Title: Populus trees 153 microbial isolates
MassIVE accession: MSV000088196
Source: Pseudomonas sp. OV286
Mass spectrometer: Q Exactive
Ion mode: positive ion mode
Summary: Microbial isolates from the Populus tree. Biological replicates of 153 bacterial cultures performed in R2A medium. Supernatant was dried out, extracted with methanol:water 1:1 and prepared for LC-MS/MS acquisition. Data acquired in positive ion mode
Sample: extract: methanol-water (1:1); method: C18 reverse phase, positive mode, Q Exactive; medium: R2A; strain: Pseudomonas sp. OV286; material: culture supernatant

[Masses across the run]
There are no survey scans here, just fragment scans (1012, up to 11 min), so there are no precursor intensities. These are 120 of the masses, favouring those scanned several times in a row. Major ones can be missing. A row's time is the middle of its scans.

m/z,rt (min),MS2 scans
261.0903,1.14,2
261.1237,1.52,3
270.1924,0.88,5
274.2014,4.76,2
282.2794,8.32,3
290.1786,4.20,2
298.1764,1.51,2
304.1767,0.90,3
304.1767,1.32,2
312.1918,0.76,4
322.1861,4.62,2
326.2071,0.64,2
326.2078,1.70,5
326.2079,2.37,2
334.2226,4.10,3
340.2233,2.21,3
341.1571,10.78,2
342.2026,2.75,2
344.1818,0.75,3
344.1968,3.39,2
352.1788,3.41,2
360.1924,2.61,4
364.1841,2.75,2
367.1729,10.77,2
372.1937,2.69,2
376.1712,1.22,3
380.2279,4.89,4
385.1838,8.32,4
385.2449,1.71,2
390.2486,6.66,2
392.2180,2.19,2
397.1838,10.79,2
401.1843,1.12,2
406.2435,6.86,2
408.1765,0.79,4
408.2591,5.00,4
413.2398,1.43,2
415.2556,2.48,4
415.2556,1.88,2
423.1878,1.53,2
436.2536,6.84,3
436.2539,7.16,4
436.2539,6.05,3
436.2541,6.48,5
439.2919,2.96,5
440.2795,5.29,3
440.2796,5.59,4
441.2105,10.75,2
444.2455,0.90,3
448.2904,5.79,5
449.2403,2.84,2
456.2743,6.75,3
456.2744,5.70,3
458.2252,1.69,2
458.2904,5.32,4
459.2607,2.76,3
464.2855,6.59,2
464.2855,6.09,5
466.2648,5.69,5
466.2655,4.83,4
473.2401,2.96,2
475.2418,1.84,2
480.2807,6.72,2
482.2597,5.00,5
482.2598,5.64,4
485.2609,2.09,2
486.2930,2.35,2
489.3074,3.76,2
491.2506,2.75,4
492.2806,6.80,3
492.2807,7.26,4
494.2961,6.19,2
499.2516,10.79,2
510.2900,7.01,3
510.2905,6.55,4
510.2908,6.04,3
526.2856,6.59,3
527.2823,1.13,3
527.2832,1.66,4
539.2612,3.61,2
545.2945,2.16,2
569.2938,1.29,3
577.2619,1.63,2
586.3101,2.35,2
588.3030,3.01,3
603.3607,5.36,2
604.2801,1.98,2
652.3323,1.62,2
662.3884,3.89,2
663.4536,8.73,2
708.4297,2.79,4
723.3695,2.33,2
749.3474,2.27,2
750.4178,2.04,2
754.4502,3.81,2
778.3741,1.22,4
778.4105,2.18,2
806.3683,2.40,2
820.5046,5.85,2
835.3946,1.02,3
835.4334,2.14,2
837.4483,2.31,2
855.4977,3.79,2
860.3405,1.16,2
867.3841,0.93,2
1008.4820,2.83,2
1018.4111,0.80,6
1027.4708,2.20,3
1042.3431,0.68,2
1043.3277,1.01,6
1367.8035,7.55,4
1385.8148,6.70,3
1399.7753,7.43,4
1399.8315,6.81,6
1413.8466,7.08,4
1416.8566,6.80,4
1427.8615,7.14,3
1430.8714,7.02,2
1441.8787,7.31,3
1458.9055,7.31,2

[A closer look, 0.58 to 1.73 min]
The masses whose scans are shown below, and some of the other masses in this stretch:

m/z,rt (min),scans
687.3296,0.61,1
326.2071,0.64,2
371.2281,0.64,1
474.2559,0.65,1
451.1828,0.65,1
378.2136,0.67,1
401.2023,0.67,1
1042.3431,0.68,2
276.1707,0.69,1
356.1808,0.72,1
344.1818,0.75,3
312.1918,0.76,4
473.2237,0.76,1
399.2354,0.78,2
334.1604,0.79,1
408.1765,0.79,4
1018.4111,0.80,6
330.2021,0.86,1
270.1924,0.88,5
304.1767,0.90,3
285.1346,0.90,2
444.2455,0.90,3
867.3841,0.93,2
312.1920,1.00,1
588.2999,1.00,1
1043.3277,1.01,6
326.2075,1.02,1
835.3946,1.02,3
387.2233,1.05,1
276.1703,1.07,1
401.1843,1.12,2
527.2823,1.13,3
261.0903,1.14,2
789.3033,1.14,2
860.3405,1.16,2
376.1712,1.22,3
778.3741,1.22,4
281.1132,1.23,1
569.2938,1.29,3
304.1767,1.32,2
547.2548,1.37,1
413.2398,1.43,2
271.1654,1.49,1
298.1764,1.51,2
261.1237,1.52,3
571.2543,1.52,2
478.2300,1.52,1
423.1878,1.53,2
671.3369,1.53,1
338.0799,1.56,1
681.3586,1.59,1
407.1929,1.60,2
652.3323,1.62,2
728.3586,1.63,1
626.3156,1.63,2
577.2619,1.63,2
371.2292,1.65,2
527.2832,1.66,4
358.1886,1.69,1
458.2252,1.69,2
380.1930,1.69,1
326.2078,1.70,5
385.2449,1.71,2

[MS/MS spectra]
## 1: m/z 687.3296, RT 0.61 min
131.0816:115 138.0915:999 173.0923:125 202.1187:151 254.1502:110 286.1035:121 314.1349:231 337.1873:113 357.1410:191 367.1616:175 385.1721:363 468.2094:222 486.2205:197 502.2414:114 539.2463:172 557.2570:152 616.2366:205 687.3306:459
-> Low-mass fragments fit 173.0923 C7H13N2O3+, 138.0915 C8H12NO+, 131.0816 C5H11N2O2+. Ranked ion formulas (unconfirmed): C27H51N4O16+ 0.12.

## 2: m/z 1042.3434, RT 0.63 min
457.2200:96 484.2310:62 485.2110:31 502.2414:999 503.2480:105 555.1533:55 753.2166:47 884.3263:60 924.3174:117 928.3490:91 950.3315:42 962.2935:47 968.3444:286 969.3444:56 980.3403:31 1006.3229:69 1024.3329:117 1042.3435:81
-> Precursor loses H2O to 1024.3329, C2H2O3 to 968.3444.

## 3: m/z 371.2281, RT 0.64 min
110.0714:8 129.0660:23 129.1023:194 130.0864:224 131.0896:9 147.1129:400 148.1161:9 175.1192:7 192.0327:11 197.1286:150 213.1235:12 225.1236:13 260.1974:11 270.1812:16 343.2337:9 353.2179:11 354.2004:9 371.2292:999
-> C17H31N4O5+; most likely C17H30N4O5 as [M+H]+. No structure assigned.
Candidates for C17H30N4O5 [M+H]+, with the chance of each:
24% Pyroglutamylisoleucyllysine, CCC(C)C(NC(=O)C1CCC(=O)N1)C(=O)NC(CCCCN)C(=O)O
18% PyroGlu-Leu-Lys, CC(C)CC(NC(=O)C1CCC(=O)N1)C(=O)NC(CCCCN)C(=O)O
58% not listed
Annotated peaks:
129.0660: C5H9N2O2+
129.1023: C6H13N2O+
130.0864: C6H12NO2+
147.1129: C6H15N2O2+
197.1286: C10H17N2O2+
270.1812: C13H24N3O3+
371.2292: C17H31N4O5+ precursor

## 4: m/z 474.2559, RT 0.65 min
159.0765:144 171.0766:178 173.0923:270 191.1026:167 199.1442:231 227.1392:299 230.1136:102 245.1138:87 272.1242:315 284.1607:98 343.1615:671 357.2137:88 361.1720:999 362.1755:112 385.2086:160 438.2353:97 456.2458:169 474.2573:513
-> C20H36N5O8+; most likely C20H35N5O8 as [M+H]+. No structure assigned.
Annotated peaks:
159.0765: C6H11N2O3+
171.0766: C7H11N2O3+
173.0923: C7H13N2O3+
191.1026: C7H15N2O4+
199.1442: C10H19N2O2+
227.1392: C11H19N2O3+
230.1136: C9H16N3O4+
245.1138: C10H17N2O5+
272.1242: C11H18N3O5+
284.1607: C13H22N3O4+
343.1615: C14H23N4O6+
357.2137: C16H29N4O5+
361.1720: C14H25N4O7+
385.2086: C17H29N4O6+
438.2353: C20H32N5O6+
456.2458: C20H34N5O7+
474.2573: C20H36N5O8+ precursor

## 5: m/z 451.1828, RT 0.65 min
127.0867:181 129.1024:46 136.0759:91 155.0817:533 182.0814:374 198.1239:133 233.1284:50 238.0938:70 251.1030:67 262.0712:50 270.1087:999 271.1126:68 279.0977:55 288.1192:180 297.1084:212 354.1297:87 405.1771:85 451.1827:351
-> C20H27N4O8+; most likely C20H26N4O8 as [M+H]+. No structure assigned.
Candidates for C20H26N4O8 [M+H]+, with the chance of each:
10% O=C(O)CC(NC(=O)CNC(=O)C1CCCN1)C(=O)NC(Cc1ccc(O)cc1)C(=O)O (in silico)
90% not listed
Annotated peaks:
127.0867: C6H11N2O+
129.1024: C6H13N2O+
136.0759: C8H10NO+
155.0817: C7H11N2O2+
182.0814: C9H12NO3+
198.1239: C9H16N3O2+
233.1284: C13H17N2O2+
251.1030: C12H15N2O4+
262.0712: C13H12NO5+
270.1087: C11H16N3O5+
279.0977: C13H15N2O5+
288.1192: C11H18N3O6+
297.1084: C13H17N2O6+
354.1297: C15H20N3O7+
405.1771: C19H25N4O6+
451.1827: C20H27N4O8+ precursor

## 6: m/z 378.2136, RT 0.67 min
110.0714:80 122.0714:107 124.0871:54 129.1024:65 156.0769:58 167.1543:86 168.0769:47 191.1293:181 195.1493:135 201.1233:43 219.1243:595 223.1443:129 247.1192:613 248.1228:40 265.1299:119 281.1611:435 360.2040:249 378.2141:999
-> Best ion formula, uncertain: C18H28N5O4+.
Annotated peaks:
110.0714: C5H8N3+
122.0714: C6H8N3+
124.0871: C6H10N3+
129.1024: C6H13N2O+
156.0769: C6H10N3O2+
167.1543: C10H19N2+
168.0769: C7H10N3O2+
191.1293: C10H15N4+
195.1493: C11H19N2O+
201.1233: C9H17N2O3+
219.1243: C11H15N4O+
223.1443: C12H19N2O2+
247.1192: C12H15N4O2+
265.1299: C12H17N4O3+
281.1611: C13H21N4O3+
360.2040: C18H26N5O3+
378.2141: C18H28N5O4+ precursor

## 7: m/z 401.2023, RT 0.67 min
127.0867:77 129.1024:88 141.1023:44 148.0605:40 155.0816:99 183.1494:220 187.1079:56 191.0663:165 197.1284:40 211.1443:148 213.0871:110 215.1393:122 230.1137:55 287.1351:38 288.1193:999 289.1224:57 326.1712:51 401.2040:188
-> Low-mass fragments fit 155.0816 C7H11N2O2+, 129.1024 C6H13N2O+, 127.0867 C6H11N2O+. Ranked ion formulas (unconfirmed): C17H29N4O7+ 0.09.

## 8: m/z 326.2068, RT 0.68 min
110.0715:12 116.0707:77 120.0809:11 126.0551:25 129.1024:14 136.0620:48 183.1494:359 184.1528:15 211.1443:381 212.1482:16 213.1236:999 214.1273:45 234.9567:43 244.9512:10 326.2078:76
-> C16H28N3O4+; most likely C16H27N3O4 as [M+H]+. No structure assigned.
Candidates for C16H27N3O4 [M+H]+, with the chance of each:
47% Ile-Pro-Pro, CCC(C)C(N)C(=O)N1CCCC1C(=O)N1CCCC1C(=O)O
32% Leu-Pro-Pro, CC(C)CC(N)C(=O)N1CCCC1C(=O)N1CCCC1C(=O)O
21% not listed
Annotated peaks:
116.0707: C5H10NO2+
183.1494: C10H19N2O+
211.1443: C11H19N2O2+
213.1236: C10H17N2O3+
326.2078: C16H28N3O4+ precursor

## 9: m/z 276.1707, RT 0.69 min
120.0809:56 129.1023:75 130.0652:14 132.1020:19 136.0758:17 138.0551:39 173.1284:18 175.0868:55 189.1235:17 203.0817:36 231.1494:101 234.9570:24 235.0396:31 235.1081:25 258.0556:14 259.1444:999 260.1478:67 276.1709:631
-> C15H22N3O2+; most likely C15H21N3O2 as [M+H]+. No structure assigned.
Candidates for C15H21N3O2 [M+H]+, with the chance of each:
39% 3-(4-aminobutyl)-6-benzylpiperazine-2,5-dione, NCCCCC1NC(=O)C(Cc2ccccc2)NC1=O
61% not listed
Annotated peaks:
120.0809: C8H10N+
129.1023: C6H13N2O+
175.0868: C10H11N2O+
231.1494: C14H19N2O+
259.1444: C15H19N2O2+
276.1709: C15H22N3O2+ precursor

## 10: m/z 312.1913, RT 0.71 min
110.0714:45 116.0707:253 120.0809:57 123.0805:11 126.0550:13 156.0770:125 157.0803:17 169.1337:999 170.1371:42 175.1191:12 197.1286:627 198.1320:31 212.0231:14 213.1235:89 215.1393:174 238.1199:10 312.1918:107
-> [M+H]+ of C15H25N3O4; a weak lead is Pro-Val-Pro, CC(C)C(NC(=O)C1CCCN1)C(=O)N1CCCC1C(=O)O or something close to it.
Candidates for C15H25N3O4 [M+H]+, with the chance of each:
45% Pro-Val-Pro, CC(C)C(NC(=O)C1CCCN1)C(=O)N1CCCC1C(=O)O
11% Val-pro-pro, CC(C)C(N)C(=O)N1CCCC1C(=O)N1CCCC1C(=O)O
44% not listed
Annotated peaks:
110.0714: C5H8N3+
116.0707: C5H10NO2+
120.0809: C8H10N+
156.0770: C6H10N3O2+
169.1337: C9H17N2O+
197.1286: C10H17N2O2+
213.1235: C10H17N2O3+
215.1393: C10H19N2O3+
312.1918: C15H26N3O4+ precursor

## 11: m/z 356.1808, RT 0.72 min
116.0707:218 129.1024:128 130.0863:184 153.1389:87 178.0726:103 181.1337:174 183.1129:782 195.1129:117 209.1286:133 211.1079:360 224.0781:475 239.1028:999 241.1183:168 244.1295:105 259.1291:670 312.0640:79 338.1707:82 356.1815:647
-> C16H26N3O6+; most likely C16H25N3O6 as [M+H]+. No structure assigned.
Annotated peaks:
116.0707: C5H10NO2+
129.1024: C6H13N2O+
130.0863: C6H12NO2+
153.1389: C9H17N2+
181.1337: C10H17N2O+
183.1129: C9H15N2O2+
195.1129: C10H15N2O2+
209.1286: C11H17N2O2+
211.1079: C10H15N2O3+
239.1028: C11H15N2O4+
241.1183: C11H17N2O4+
244.1295: C10H18N3O4+
259.1291: C11H19N2O5+
338.1707: C16H24N3O5+
356.1815: C16H26N3O6+ precursor

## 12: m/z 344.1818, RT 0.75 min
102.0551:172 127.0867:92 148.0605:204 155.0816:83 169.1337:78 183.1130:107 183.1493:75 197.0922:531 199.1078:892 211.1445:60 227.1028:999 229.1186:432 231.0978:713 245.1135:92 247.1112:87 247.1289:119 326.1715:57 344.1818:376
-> C15H26N3O6+; most likely C15H25N3O6 as [M+H]+. No structure assigned.
Candidates for C15H25N3O6 [M+H]+, with the chance of each:
43% Pro-Glu-Val, CC(C)C(NC(=O)C(CCC(=O)O)NC(=O)C1CCCN1)C(=O)O
57% not listed
Annotated peaks:
102.0551: C4H8NO2+
127.0867: C6H11N2O+
148.0605: C5H10NO4+
155.0816: C7H11N2O2+
169.1337: C9H17N2O+
183.1130: C9H15N2O2+
183.1493: C10H19N2O+
197.0922: C9H13N2O3+
199.1078: C9H15N2O3+
211.1445: C11H19N2O2+
227.1028: C10H15N2O4+
229.1186: C10H17N2O4+
231.0978: C9H15N2O5+
245.1135: C10H17N2O5+
247.1289: C10H19N2O5+
326.1715: C15H24N3O5+
344.1818: C15H26N3O6+ precursor

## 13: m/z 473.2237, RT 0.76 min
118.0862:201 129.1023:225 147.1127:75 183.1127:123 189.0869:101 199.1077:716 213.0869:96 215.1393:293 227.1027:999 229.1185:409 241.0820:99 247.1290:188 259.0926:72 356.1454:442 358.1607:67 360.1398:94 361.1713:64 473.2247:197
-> C20H33N4O9+; most likely C20H32N4O9 as [M+H]+. No structure assigned.
Annotated peaks:
118.0862: C5H12NO2+
129.1023: C6H13N2O+
147.1127: C6H15N2O2+
183.1127: C9H15N2O2+
189.0869: C7H13N2O4+
199.1077: C9H15N2O3+
213.0869: C9H13N2O4+
215.1393: C10H19N2O3+
227.1027: C10H15N2O4+
229.1185: C10H17N2O4+
241.0820: C10H13N2O5+
247.1290: C10H19N2O5+
259.0926: C10H15N2O6+
356.1454: C15H22N3O7+
358.1607: C15H24N3O7+
360.1398: C14H22N3O8+
361.1713: C14H25N4O7+
473.2247: C20H33N4O9+ precursor

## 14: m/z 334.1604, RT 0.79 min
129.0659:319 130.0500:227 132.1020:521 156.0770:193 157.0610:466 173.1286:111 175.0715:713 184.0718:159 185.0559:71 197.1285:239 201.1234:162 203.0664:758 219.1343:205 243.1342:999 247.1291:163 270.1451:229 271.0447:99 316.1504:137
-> C13H24N3O7+; most likely C13H23N3O7 as [M+H]+. No structure assigned.
Annotated peaks:
129.0659: C5H9N2O2+
130.0500: C5H8NO3+
132.1020: C6H14NO2+
156.0770: C6H10N3O2+
157.0610: C6H9N2O3+
173.1286: C8H17N2O2+
175.0715: C6H11N2O4+
184.0718: C7H10N3O3+
185.0559: C7H9N2O4+
197.1285: C10H17N2O2+
201.1234: C9H17N2O3+
203.0664: C7H11N2O5+
219.1343: C9H19N2O4+
243.1342: C11H19N2O4+
247.1291: C10H19N2O5+
270.1451: C12H20N3O4+
316.1504: C13H22N3O6+

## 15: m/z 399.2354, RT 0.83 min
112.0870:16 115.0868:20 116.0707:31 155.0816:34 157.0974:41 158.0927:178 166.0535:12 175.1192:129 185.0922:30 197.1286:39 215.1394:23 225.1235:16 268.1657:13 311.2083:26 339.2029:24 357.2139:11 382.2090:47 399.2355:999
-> C17H31N6O5+; most likely C17H30N6O5 as [M+H]+. No structure assigned.
Annotated peaks:
112.0870: C5H10N3+
115.0868: C5H11N2O+
116.0707: C5H10NO2+
155.0816: C7H11N2O2+
157.0974: C7H13N2O2+
158.0927: C6H12N3O2+
175.1192: C6H15N4O2+
185.0922: C8H13N2O3+
197.1286: C10H17N2O2+
215.1394: C10H19N2O3+
225.1235: C11H17N2O3+
268.1657: C13H22N3O3+
311.2083: C15H27N4O3+
339.2029: C16H27N4O4+
357.2139: C16H29N4O5+
382.2090: C17H28N5O5+
399.2355: C17H31N6O5+ precursor

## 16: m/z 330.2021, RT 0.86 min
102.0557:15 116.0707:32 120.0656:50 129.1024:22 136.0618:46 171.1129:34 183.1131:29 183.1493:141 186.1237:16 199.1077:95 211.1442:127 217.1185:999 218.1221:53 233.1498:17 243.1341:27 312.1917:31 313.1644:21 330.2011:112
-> C15H28N3O5+; most likely C15H27N3O5 as [M+H]+. No structure assigned. Likely class: Carboxylic acids and derivatives.
Annotated peaks:
120.0656: C4H10NO3+
183.1493: C10H19N2O+
199.1077: C9H15N2O3+
211.1442: C11H19N2O2+
217.1185: C9H17N2O4+
330.2011: C15H28N3O5+ precursor

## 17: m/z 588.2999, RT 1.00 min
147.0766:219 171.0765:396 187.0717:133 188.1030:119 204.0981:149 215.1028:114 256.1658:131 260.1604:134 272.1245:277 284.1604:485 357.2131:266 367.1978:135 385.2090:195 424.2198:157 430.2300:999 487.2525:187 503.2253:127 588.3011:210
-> C24H42N7O10+; most likely C24H41N7O10 as [M+H]+. No structure assigned.
Annotated peaks:
147.0766: C5H11N2O3+
171.0765: C7H11N2O3+
187.0717: C7H11N2O4+
188.1030: C7H14N3O3+
204.0981: C7H14N3O4+
215.1028: C9H15N2O4+
256.1658: C12H22N3O3+
260.1604: C11H22N3O4+
272.1245: C11H18N3O5+
284.1604: C13H22N3O4+
385.2090: C17H29N4O6+
430.2300: C18H32N5O7+
487.2525: C20H35N6O8+
503.2253: C23H31N6O7+
588.3011: C24H42N7O10+ precursor

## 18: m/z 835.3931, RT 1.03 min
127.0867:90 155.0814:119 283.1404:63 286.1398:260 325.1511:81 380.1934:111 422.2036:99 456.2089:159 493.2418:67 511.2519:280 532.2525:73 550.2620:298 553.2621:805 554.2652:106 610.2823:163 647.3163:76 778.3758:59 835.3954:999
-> Best ion formula, uncertain: C36H55N10O13+.
Annotated peaks:
127.0867: C6H11N2O+
155.0814: C7H11N2O2+
283.1404: C12H19N4O4+
286.1398: C12H20N3O5+
778.3758: C34H52N9O12+
835.3954: C36H55N10O13+ precursor

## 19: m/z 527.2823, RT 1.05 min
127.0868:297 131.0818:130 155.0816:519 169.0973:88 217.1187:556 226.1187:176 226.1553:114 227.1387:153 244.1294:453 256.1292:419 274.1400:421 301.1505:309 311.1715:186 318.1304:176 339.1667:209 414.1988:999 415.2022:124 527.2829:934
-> C23H39N6O8+; most likely C23H38N6O8 as [M+H]+. No structure assigned. This scan alone may not settle the call.
Annotated peaks:
127.0868: C6H11N2O+
131.0818: C5H11N2O2+
155.0816: C7H11N2O2+
169.0973: C8H13N2O2+
217.1187: C9H17N2O4+
226.1187: C10H16N3O3+
226.1553: C11H20N3O2+
227.1387: C11H19N2O3+
244.1294: C10H18N3O4+
256.1292: C11H18N3O4+
274.1400: C11H20N3O5+
301.1505: C12H21N4O5+
318.1304: C12H20N3O7+
339.1667: C15H23N4O5+
414.1988: C17H28N5O7+
527.2829: C23H39N6O8+ precursor

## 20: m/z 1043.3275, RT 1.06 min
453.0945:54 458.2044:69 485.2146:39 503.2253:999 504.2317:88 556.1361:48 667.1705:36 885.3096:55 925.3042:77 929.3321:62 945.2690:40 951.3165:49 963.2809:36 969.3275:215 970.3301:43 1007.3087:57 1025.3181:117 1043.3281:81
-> Precursor loses H2O to 1025.3181, C2H2O3 to 969.3275.

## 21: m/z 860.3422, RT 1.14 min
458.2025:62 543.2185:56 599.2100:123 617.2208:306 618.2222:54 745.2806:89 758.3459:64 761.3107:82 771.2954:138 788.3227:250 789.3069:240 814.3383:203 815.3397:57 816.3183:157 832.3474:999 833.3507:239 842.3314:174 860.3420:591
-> Precursor loses H2O to 842.3314, CO to 832.3474, CH2O2 to 814.3383.

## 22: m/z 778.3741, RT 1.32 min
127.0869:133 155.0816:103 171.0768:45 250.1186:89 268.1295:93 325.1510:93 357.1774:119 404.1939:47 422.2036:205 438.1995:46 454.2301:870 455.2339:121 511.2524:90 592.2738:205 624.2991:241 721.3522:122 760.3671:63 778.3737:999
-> C34H52N9O12+; most likely C34H51N9O12 as [M+H]+. No structure assigned.
Candidates for C34H51N9O12 [M+H]+, with the chance of each:
12% CC(NC(=O)C1CCCN1C(=O)CNC(=O)C1CC(O)CN1C(=O)C1CCCN1C(=O)CNC(=O)C1CC(O)CN1C(=O)C1CCCN1C(=O)CN)C(=O)O (in silico)
88% not listed
Annotated peaks:
127.0869: C6H11N2O+
155.0816: C7H11N2O2+
171.0768: C7H11N2O3+
250.1186: C12H16N3O3+
268.1295: C12H18N3O4+
624.2991: C27H42N7O10+
721.3522: C32H49N8O11+
778.3737: C34H52N9O12+ precursor

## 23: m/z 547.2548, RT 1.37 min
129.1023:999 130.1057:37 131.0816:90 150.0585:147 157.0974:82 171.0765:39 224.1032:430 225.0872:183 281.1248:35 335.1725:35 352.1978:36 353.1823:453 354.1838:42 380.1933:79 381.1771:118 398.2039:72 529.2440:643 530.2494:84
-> Precursor loses H2O to 529.2440. Low-mass fragments fit 157.0974 C7H13N2O2+, 131.0816 C5H11N2O2+, 129.1023 C6H13N2O+. Ranked ion formulas (unconfirmed): C22H39N6O8S+ 0.12.

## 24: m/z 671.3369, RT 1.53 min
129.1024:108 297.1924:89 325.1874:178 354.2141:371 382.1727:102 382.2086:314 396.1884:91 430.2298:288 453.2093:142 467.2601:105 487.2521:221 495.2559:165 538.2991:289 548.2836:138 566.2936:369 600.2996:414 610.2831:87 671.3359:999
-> Low-mass fragments fit 129.1024 C6H13N2O+.

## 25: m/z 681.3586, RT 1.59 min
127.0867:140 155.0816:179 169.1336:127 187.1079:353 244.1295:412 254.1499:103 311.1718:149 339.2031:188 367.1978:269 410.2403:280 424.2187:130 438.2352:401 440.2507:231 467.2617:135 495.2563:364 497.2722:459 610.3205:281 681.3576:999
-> C30H49N8O10+; most likely C30H48N8O10 as [M+H]+. No structure assigned.
Candidates for C30H48N8O10 [M+H]+, with the chance of each:
13% CC(N)C(=O)N1CC(O)CC1C(=O)NCC(=O)N1CCCC1C(=O)NC(C(=O)NCC(=O)N1CCCC1C(=O)NC(C)C(=O)O)C(C)C (in silico)
87% not listed
Annotated peaks:
127.0867: C6H11N2O+
155.0816: C7H11N2O2+
169.1336: C9H17N2O+
187.1079: C8H15N2O3+
244.1295: C10H18N3O4+
254.1499: C12H20N3O3+
495.2563: C22H35N6O7+
497.2722: C22H37N6O7+
610.3205: C27H44N7O9+
681.3576: C30H49N8O10+ precursor

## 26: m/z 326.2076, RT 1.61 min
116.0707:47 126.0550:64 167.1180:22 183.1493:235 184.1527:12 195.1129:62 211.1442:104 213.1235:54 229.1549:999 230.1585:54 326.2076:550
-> C16H28N3O4+; most likely C16H27N3O4 as [M+H]+. No structure assigned. Likely class: Polypeptides.
Candidates for C16H27N3O4 [M+H]+, with the chance of each:
20% Pro-Ile-Pro, CCC(C)C(NC(=O)C1CCCN1)C(=O)N1CCCC1C(=O)O
11% Pro-Pro-Ile, CCC(C)C(NC(=O)C1CCCN1C(=O)C1CCCN1)C(=O)O
8% Pro-Leu-Pro, CC(C)CC(NC(=O)C1CCCN1)C(=O)N1CCCC1C(=O)O
5% Pro-Pro-Leu, CC(C)CC(NC(=O)C1CCCN1C(=O)C1CCCN1)C(=O)O
56% not listed
Annotated peaks:
116.0707: C5H10NO2+
126.0550: C6H8NO2+
183.1493: C10H19N2O+
195.1129: C10H15N2O2+
211.1442: C11H19N2O2+
213.1235: C10H17N2O3+
229.1549: C11H21N2O3+
326.2076: C16H28N3O4+ precursor

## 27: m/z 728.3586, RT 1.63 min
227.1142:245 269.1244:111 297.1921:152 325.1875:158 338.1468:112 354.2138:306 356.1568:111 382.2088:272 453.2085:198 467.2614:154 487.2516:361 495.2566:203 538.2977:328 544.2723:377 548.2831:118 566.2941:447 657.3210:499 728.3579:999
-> Ranked ion formulas (unconfirmed): C34H54N3O14+ 0.09.

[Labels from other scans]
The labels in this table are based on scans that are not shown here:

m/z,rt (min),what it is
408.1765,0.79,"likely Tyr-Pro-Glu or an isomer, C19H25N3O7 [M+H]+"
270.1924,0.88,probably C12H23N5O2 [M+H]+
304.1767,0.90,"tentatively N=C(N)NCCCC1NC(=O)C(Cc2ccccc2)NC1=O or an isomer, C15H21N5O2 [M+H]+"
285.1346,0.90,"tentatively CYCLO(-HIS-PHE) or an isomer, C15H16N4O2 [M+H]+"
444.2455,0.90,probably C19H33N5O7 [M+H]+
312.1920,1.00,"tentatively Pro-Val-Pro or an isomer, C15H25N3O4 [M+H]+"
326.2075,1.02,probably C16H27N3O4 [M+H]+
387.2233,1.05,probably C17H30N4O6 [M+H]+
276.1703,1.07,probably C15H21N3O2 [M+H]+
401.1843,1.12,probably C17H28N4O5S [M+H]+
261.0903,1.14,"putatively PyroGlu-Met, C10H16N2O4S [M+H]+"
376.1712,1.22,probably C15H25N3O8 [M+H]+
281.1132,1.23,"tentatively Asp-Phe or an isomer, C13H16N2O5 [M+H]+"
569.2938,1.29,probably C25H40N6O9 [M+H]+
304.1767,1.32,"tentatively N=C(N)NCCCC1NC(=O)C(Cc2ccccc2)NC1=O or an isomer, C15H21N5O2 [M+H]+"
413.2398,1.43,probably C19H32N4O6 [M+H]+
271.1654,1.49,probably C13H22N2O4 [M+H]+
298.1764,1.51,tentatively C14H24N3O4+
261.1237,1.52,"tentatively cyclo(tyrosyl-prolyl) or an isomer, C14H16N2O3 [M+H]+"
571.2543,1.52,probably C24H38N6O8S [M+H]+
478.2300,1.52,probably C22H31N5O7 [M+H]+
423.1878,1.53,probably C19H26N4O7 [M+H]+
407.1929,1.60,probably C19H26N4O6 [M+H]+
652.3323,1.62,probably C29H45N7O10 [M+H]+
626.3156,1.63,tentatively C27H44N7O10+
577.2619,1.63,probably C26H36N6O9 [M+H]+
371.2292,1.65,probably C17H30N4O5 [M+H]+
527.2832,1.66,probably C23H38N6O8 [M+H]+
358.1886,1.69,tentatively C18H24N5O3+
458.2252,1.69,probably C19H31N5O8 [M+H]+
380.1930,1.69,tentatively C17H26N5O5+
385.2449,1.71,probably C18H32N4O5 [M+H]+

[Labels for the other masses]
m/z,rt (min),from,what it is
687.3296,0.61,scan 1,unknown
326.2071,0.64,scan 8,probably C16H27N3O4 [M+H]+
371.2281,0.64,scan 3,probably C17H30N4O5 [M+H]+
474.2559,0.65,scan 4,probably C20H35N5O8 [M+H]+
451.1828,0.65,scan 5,probably C20H26N4O8 [M+H]+
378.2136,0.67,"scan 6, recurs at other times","tentatively C18H28N5O4+ (perhaps background, or a peak's tail)"
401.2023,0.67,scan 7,unknown
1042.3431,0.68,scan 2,unknown
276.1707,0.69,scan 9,probably C15H21N3O2 [M+H]+
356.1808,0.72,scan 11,probably C16H25N3O6 [M+H]+
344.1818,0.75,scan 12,probably C15H25N3O6 [M+H]+
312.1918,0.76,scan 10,"tentatively Pro-Val-Pro or an isomer, C15H25N3O4 [M+H]+"
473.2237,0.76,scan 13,probably C20H32N4O9 [M+H]+
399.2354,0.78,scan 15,probably C17H30N6O5 [M+H]+
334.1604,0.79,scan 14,probably C13H23N3O7 [M+H]+
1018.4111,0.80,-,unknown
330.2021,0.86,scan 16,probably C15H27N3O5 [M+H]+
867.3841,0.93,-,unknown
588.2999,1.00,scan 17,probably C24H41N7O10 [M+H]+
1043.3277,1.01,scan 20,unknown
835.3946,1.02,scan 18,tentatively C36H55N10O13+
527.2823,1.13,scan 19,probably C23H38N6O8 [M+H]+
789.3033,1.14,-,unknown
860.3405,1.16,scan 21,unknown
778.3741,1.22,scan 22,probably C34H51N9O12 [M+H]+
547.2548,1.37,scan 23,unknown
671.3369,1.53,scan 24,unknown
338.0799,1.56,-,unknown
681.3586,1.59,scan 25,probably C30H48N8O10 [M+H]+
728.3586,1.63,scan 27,unknown
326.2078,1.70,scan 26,probably C16H27N3O4 [M+H]+